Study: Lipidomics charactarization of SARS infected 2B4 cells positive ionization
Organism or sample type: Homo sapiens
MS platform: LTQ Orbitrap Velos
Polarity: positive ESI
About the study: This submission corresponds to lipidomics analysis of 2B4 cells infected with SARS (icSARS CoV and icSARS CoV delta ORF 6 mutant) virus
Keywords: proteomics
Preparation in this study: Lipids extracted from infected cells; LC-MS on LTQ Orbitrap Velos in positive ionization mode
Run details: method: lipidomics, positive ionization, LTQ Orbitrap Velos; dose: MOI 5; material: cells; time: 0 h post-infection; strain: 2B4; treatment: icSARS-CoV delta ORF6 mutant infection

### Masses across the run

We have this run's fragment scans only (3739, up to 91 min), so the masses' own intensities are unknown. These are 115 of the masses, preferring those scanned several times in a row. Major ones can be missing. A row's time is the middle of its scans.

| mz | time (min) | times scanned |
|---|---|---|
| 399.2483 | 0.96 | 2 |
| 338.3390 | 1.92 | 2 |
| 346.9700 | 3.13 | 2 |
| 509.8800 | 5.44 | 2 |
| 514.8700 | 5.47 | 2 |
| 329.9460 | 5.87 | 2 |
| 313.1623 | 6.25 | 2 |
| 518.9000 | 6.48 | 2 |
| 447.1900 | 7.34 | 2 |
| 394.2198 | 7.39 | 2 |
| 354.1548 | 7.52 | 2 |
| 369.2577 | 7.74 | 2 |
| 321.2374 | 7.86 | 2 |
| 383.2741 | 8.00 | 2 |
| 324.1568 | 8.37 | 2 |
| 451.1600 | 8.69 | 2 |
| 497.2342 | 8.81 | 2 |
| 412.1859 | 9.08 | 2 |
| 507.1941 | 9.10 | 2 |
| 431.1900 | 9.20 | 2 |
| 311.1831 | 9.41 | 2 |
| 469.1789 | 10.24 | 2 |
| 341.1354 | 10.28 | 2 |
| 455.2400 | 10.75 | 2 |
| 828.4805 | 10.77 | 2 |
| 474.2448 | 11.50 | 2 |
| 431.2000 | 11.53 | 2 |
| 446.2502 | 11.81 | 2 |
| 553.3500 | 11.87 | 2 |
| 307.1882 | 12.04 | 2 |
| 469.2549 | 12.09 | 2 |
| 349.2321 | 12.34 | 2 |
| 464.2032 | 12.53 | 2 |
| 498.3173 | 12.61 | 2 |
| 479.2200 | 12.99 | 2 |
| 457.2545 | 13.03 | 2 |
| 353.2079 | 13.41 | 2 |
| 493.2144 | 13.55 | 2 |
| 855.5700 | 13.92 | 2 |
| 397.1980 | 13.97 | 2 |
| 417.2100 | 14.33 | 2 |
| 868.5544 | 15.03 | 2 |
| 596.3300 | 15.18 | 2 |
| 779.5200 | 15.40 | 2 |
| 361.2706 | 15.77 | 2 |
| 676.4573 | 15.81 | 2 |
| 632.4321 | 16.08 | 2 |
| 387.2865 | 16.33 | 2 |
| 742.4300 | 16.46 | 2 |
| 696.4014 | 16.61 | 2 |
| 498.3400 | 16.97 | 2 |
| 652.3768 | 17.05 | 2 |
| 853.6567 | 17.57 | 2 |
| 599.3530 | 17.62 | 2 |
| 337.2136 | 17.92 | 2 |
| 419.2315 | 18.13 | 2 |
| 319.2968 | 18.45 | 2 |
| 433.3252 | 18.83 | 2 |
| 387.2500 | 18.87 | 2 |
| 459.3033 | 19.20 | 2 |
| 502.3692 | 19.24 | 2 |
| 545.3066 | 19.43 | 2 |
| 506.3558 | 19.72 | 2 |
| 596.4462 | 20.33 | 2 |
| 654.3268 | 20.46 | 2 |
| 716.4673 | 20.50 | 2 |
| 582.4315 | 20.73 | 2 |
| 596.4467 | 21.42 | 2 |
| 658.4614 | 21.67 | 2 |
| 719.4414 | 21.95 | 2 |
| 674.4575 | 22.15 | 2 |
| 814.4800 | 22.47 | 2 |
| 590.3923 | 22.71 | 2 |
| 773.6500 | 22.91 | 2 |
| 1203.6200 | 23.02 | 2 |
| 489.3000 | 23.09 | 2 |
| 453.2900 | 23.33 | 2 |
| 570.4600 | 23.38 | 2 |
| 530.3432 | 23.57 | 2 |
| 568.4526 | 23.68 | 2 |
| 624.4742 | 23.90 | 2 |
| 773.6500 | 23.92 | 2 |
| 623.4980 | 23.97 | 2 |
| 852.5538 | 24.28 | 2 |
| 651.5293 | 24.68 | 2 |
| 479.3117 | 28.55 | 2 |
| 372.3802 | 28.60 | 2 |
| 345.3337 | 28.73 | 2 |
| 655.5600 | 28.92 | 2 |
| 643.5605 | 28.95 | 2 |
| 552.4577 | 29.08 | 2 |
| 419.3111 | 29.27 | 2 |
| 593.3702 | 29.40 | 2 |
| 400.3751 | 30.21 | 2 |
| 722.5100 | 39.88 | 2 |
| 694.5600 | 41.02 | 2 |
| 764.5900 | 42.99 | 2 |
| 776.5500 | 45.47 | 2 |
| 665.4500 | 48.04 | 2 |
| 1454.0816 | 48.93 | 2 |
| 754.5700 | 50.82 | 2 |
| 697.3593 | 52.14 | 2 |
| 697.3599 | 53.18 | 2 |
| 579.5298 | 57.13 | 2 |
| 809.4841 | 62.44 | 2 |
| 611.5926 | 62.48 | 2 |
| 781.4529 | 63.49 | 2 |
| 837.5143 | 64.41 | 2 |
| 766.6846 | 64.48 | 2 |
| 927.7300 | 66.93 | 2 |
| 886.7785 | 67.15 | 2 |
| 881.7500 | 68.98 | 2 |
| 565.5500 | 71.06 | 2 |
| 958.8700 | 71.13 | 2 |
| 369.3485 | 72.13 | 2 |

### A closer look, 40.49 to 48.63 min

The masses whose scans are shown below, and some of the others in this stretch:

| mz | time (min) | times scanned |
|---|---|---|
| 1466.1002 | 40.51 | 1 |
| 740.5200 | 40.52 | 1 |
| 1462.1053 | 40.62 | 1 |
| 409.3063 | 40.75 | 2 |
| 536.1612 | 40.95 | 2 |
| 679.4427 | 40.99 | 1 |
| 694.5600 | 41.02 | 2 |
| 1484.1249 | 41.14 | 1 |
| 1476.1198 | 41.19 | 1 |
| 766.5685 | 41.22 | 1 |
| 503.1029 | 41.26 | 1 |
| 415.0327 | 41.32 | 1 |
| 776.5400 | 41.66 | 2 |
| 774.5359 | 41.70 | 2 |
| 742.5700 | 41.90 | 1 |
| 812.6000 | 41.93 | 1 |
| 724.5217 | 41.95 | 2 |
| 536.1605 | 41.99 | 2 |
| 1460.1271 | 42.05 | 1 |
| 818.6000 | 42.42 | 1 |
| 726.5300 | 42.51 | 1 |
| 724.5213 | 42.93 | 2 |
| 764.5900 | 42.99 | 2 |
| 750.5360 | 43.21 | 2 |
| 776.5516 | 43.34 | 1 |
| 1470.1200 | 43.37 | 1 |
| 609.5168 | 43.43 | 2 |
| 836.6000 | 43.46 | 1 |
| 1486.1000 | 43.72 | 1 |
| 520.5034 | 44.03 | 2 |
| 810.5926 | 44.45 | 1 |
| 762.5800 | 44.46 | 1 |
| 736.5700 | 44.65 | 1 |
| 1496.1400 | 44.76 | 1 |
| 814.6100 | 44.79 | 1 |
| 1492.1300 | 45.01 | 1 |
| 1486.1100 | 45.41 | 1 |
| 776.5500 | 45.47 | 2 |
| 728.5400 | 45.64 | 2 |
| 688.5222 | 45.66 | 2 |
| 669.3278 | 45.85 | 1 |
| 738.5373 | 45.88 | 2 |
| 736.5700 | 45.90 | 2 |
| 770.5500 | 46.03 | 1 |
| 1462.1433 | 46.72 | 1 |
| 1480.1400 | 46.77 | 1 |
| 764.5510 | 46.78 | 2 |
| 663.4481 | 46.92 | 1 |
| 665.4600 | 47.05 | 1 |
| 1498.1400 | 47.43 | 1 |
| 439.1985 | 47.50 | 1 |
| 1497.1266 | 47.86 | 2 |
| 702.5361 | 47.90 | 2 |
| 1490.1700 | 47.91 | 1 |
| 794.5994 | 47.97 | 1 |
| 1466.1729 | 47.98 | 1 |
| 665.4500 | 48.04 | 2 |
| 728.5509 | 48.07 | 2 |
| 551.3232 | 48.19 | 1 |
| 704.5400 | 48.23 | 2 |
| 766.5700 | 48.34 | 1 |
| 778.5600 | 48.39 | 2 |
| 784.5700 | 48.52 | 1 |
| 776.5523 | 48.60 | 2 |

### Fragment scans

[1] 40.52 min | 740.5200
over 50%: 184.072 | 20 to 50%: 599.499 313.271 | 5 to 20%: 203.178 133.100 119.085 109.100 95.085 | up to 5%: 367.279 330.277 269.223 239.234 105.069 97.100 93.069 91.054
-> Ion formula C41H75NO8P+; adduct and structure open. Class: Glycerophospholipids.
Assigned peaks:
91.054 C7H7+
95.085 C7H11+
105.069 C8H9+
109.100 C8H13+
119.085 C9H11+
133.100 C10H13+
184.072 C5H15NO4P+
203.178 C15H23+
313.271 C19H37O3+
599.499 C39H67O4+ (C2H8NO4P lost)

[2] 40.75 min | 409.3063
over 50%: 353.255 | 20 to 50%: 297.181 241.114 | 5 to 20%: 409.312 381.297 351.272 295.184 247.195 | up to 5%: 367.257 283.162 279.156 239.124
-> Best ion formula, uncertain: C28H41O2+. This scan alone may not settle the call. Much of the strong signal is not assigned to this ion.

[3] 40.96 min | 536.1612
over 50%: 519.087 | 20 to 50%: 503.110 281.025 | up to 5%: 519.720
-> Likely siloxane background ion. This scan alone may not settle the call.

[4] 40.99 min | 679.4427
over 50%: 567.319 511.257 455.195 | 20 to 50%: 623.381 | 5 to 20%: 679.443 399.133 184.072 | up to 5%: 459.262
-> C42H64O5P+; most likely C42H63O5P as [M+H]+. No structure assigned. Class: Organic phosphoric acids and derivatives.
Assigned peaks:
399.133 C22H24O5P+
455.195 C26H32O5P+
511.257 C30H40O5P+ (C12H24 lost)
567.319 C34H48O5P+ (C8H16 lost)
623.381 C38H56O5P+ (C4H8 lost)
679.443 C42H64O5P+ precursor

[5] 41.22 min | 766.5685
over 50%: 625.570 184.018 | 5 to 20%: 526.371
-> Best ion formula, uncertain: C44H81NO7P+. This scan alone may not settle the call. Much of the strong signal is not assigned to this ion.

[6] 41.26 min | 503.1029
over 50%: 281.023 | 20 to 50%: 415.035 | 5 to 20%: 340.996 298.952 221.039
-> Likely siloxane background ion. This scan alone may not settle the call.

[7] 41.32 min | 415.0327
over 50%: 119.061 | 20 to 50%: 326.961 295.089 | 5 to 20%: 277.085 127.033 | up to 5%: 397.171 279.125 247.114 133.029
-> Tentative formulas, best first: C16H16ClN2O7S+, score 0.15.

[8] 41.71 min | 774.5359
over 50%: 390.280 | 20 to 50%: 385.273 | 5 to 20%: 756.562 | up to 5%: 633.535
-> Ion formula C45H77NO7P+; adduct and structure open. This scan alone may not settle the call.

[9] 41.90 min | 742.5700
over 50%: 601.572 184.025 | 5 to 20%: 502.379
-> Best ion formula, uncertain: C42H81NO7P+. This scan alone may not settle the call.

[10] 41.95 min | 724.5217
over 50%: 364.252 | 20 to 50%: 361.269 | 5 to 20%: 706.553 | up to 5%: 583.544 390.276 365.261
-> Ion formula C41H75NO7P+; adduct and structure open. This scan alone may not settle the call.

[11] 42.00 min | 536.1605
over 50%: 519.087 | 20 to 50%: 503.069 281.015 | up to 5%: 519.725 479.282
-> Likely siloxane background ion. This scan alone may not settle the call.

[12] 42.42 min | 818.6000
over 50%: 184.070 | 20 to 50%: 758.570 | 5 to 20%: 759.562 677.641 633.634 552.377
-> Best ion formula, uncertain: C48H85NO7P+.

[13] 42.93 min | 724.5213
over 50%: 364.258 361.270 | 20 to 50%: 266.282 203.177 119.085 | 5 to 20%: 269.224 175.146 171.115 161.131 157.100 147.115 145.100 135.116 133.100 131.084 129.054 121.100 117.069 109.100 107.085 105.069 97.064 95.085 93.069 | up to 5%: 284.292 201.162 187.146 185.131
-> Ion formula C41H75NO7P+; adduct and structure open. Class: Glycerophospholipids.
Assigned peaks:
93.069 C7H9+
95.085 C7H11+
97.064 C6H9O+
105.069 C8H9+
107.085 C8H11+
109.100 C8H13+
117.069 C9H9+
119.085 C9H11+
121.100 C9H13+
129.054 C6H9O3+
131.084 C10H11+
133.100 C10H13+
135.116 C10H15+
145.100 C11H13+
147.115 C11H15+
157.100 C12H13+
161.131 C12H17+
171.115 C13H15+
175.146 C13H19+
185.131 C14H17+
201.162 C15H21+
203.177 C15H23+
266.282 C18H36N+
269.224 C20H29+
361.270 C23H37O3+
364.258 C18H39NO4P+

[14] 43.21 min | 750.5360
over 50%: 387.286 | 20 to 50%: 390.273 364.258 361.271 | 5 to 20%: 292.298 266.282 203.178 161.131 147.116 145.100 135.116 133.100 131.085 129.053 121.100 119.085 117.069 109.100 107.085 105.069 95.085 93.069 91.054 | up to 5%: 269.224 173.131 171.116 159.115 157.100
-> Ion formula C43H77NO7P+; adduct and structure open. Class: Glycerophospholipids.
Assigned peaks:
91.054 C7H7+
93.069 C7H9+
95.085 C7H11+
105.069 C8H9+
107.085 C8H11+
109.100 C8H13+
117.069 C9H9+
119.085 C9H11+
121.100 C9H13+
129.053 C6H9O3+
131.085 C10H11+
133.100 C10H13+
135.116 C10H15+
145.100 C11H13+
147.116 C11H15+
157.100 C12H13+
161.131 C12H17+
171.116 C13H15+
203.178 C15H23+
266.282 C18H36N+
269.224 C20H29+
292.298 C20H38N+
361.271 C23H37O3+
364.258 C18H39NO4P+
387.286 C25H39O3+
390.273 C20H41NO4P+

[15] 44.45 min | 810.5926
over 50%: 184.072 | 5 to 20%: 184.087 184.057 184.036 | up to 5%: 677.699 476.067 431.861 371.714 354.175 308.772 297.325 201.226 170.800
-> PC 38:4, C46H84NO8P, [M+H]+; phosphatidylcholine by its class-specific fragments. Only the total of carbons and double bonds is known.
Assigned peaks:
184.036 C4H11NO5P+
184.072 C5H15NO4P+

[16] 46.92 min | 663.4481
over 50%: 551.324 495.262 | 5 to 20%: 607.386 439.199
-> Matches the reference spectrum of Tris(2,4-di-tert-butylphenyl)phosphate. Formula C42H63O4P, ion [M+H]+, structure CC(C)(C)c1ccc(OP(=O)(Oc2ccc(C(C)(C)C)cc2C(C)(C)C)Oc2ccc(C(C)(C)C)cc2C(C)(C)C)c(C(C)(C)C)c1. Isomers are not excluded. (Organic phosphoric acids and derivatives).
Assigned peaks:
439.199 C26H32O4P+
495.262 C30H40O4P+ (C12H24 lost)
551.324 C34H48O4P+ (C8H16 lost)
607.386 C38H56O4P+ (C4H8 lost)

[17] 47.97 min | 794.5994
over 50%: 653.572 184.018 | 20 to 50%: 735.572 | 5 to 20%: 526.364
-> Best ion formula, uncertain: C46H85NO7P+. This scan alone may not settle the call.

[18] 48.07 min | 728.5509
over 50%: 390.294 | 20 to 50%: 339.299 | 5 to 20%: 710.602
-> Best ion formula, uncertain: C41H79NO7P+. This scan alone may not settle the call.

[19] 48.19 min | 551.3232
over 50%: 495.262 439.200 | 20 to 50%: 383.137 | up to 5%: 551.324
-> C34H48O4P+; most likely C34H47O4P as [M+H]+. No structure assigned.
Structure candidates for C34H47O4P [M+H]+, most likely first:
bis(2,4-ditert-butylphenyl) phenyl phosphate, CC(C)(C)c1ccc(OP(=O)(Oc2ccccc2)Oc2ccc(C(C)(C)C)cc2C(C)(C)C)c(C(C)(C)C)c1, p=0.14
CC(C)(C)c1ccc(OP(=O)(Oc2ccc(C(C)(C)C)cc2)Oc2ccc(C(C)(C)C)cc2C(C)(C)C)cc1 (in silico), p=0.03
not listed, p=0.83
Assigned peaks:
383.137 C22H24O4P+ (C12H24 lost)
439.200 C26H32O4P+ (C8H16 lost)
495.262 C30H40O4P+ (C4H8 lost)
551.324 C34H48O4P+ precursor

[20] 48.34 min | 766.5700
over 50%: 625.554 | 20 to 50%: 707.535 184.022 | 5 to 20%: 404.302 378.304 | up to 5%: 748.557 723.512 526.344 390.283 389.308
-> Best ion formula, uncertain: C44H81NO7P+. This scan alone may not settle the call.

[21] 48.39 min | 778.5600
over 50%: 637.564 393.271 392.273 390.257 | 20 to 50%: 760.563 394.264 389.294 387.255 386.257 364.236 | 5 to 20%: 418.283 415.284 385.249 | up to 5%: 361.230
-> Best ion formula, uncertain: C45H79NO7P+. The selected precursor is its M+2 isotope peak.

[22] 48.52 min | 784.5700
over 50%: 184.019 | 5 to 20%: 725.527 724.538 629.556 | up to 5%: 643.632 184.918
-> Best ion formula, uncertain: C44H81NO8P+. The selected precursor is its M+2 isotope peak.

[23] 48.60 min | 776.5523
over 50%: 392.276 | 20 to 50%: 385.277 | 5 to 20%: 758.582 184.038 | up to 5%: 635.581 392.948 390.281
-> Best ion formula, uncertain: C45H79NO7P+.
Assigned peaks:
184.038 C11H6NO2+
392.276 C23H38NO4+

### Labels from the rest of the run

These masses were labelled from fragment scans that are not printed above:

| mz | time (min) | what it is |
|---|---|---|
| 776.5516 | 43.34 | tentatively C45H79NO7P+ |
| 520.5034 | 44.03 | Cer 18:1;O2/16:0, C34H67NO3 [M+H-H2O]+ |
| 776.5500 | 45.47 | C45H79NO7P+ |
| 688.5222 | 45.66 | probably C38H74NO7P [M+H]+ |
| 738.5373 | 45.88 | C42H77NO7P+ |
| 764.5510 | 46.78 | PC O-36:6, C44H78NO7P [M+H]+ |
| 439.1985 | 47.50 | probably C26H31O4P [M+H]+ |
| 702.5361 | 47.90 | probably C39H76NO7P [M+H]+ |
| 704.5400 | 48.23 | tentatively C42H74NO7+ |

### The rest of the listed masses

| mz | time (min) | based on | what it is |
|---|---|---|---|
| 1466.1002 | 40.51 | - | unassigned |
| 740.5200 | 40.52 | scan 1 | C41H75NO8P+ |
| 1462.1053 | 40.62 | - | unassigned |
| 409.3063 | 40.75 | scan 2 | tentatively C28H41O2+ (the spectrum may be mixed) |
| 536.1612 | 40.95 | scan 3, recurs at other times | probably a siloxane background ion (perhaps background, or a peak's tail) |
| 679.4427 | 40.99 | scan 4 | probably C42H63O5P [M+H]+ |
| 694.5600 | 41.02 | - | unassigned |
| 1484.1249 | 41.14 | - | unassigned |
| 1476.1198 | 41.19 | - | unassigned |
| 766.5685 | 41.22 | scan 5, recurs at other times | tentatively C44H81NO7P+ (the spectrum may be mixed) (perhaps background, or a peak's tail) |
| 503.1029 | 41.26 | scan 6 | probably a siloxane background ion |
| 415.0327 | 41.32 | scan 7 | unassigned |
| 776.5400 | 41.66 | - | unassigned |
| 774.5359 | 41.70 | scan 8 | probably C45H77NO7P+ |
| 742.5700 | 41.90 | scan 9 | tentatively C42H81NO7P+ |
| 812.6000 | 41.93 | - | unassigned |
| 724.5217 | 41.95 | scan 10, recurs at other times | probably C41H75NO7P+ (perhaps background, or a peak's tail) |
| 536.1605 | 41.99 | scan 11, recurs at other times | probably a siloxane background ion (perhaps background, or a peak's tail) |
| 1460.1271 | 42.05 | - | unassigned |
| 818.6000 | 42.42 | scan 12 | tentatively C48H85NO7P+ |
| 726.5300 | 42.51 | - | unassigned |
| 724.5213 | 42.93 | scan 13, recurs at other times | C41H75NO7P+ (perhaps background, or a peak's tail) |
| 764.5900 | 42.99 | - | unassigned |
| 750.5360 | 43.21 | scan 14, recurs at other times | C43H77NO7P+ (perhaps background, or a peak's tail) |
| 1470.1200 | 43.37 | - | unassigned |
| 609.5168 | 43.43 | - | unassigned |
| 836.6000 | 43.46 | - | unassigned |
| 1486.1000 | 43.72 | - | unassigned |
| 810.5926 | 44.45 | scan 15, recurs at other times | PC 38:4, C46H84NO8P [M+H]+ (perhaps background, or a peak's tail) |
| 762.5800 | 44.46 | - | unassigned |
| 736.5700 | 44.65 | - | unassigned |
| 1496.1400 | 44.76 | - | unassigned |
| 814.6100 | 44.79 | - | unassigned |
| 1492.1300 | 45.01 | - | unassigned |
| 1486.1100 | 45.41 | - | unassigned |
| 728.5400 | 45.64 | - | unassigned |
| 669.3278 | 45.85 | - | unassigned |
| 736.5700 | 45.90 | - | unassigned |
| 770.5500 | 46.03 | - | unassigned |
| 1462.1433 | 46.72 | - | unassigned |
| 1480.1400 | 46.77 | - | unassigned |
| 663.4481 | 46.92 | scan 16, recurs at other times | putatively Tris(2,4-di-tert-butylphenyl)phosphate, C42H63O4P [M+H]+, usually a lab contaminant (perhaps background, or a peak's tail) |
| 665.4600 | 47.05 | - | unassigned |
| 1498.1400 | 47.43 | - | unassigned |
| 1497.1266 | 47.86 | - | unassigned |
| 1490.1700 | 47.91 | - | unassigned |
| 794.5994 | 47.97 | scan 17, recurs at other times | tentatively C46H85NO7P+ (perhaps background, or a peak's tail) |
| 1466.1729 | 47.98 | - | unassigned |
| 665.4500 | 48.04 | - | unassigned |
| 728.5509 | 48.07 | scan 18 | tentatively C41H79NO7P+ |
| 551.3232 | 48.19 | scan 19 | probably C34H47O4P [M+H]+ |
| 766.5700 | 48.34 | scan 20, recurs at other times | tentatively C44H81NO7P+ (perhaps background, or a peak's tail) |
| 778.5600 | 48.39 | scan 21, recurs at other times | perhaps an isotope peak of C45H79NO7P+ (perhaps background, or a peak's tail) |
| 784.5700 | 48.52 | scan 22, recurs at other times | perhaps an isotope peak of C44H81NO8P+ (perhaps background, or a peak's tail) |
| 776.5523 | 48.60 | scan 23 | tentatively C45H79NO7P+ |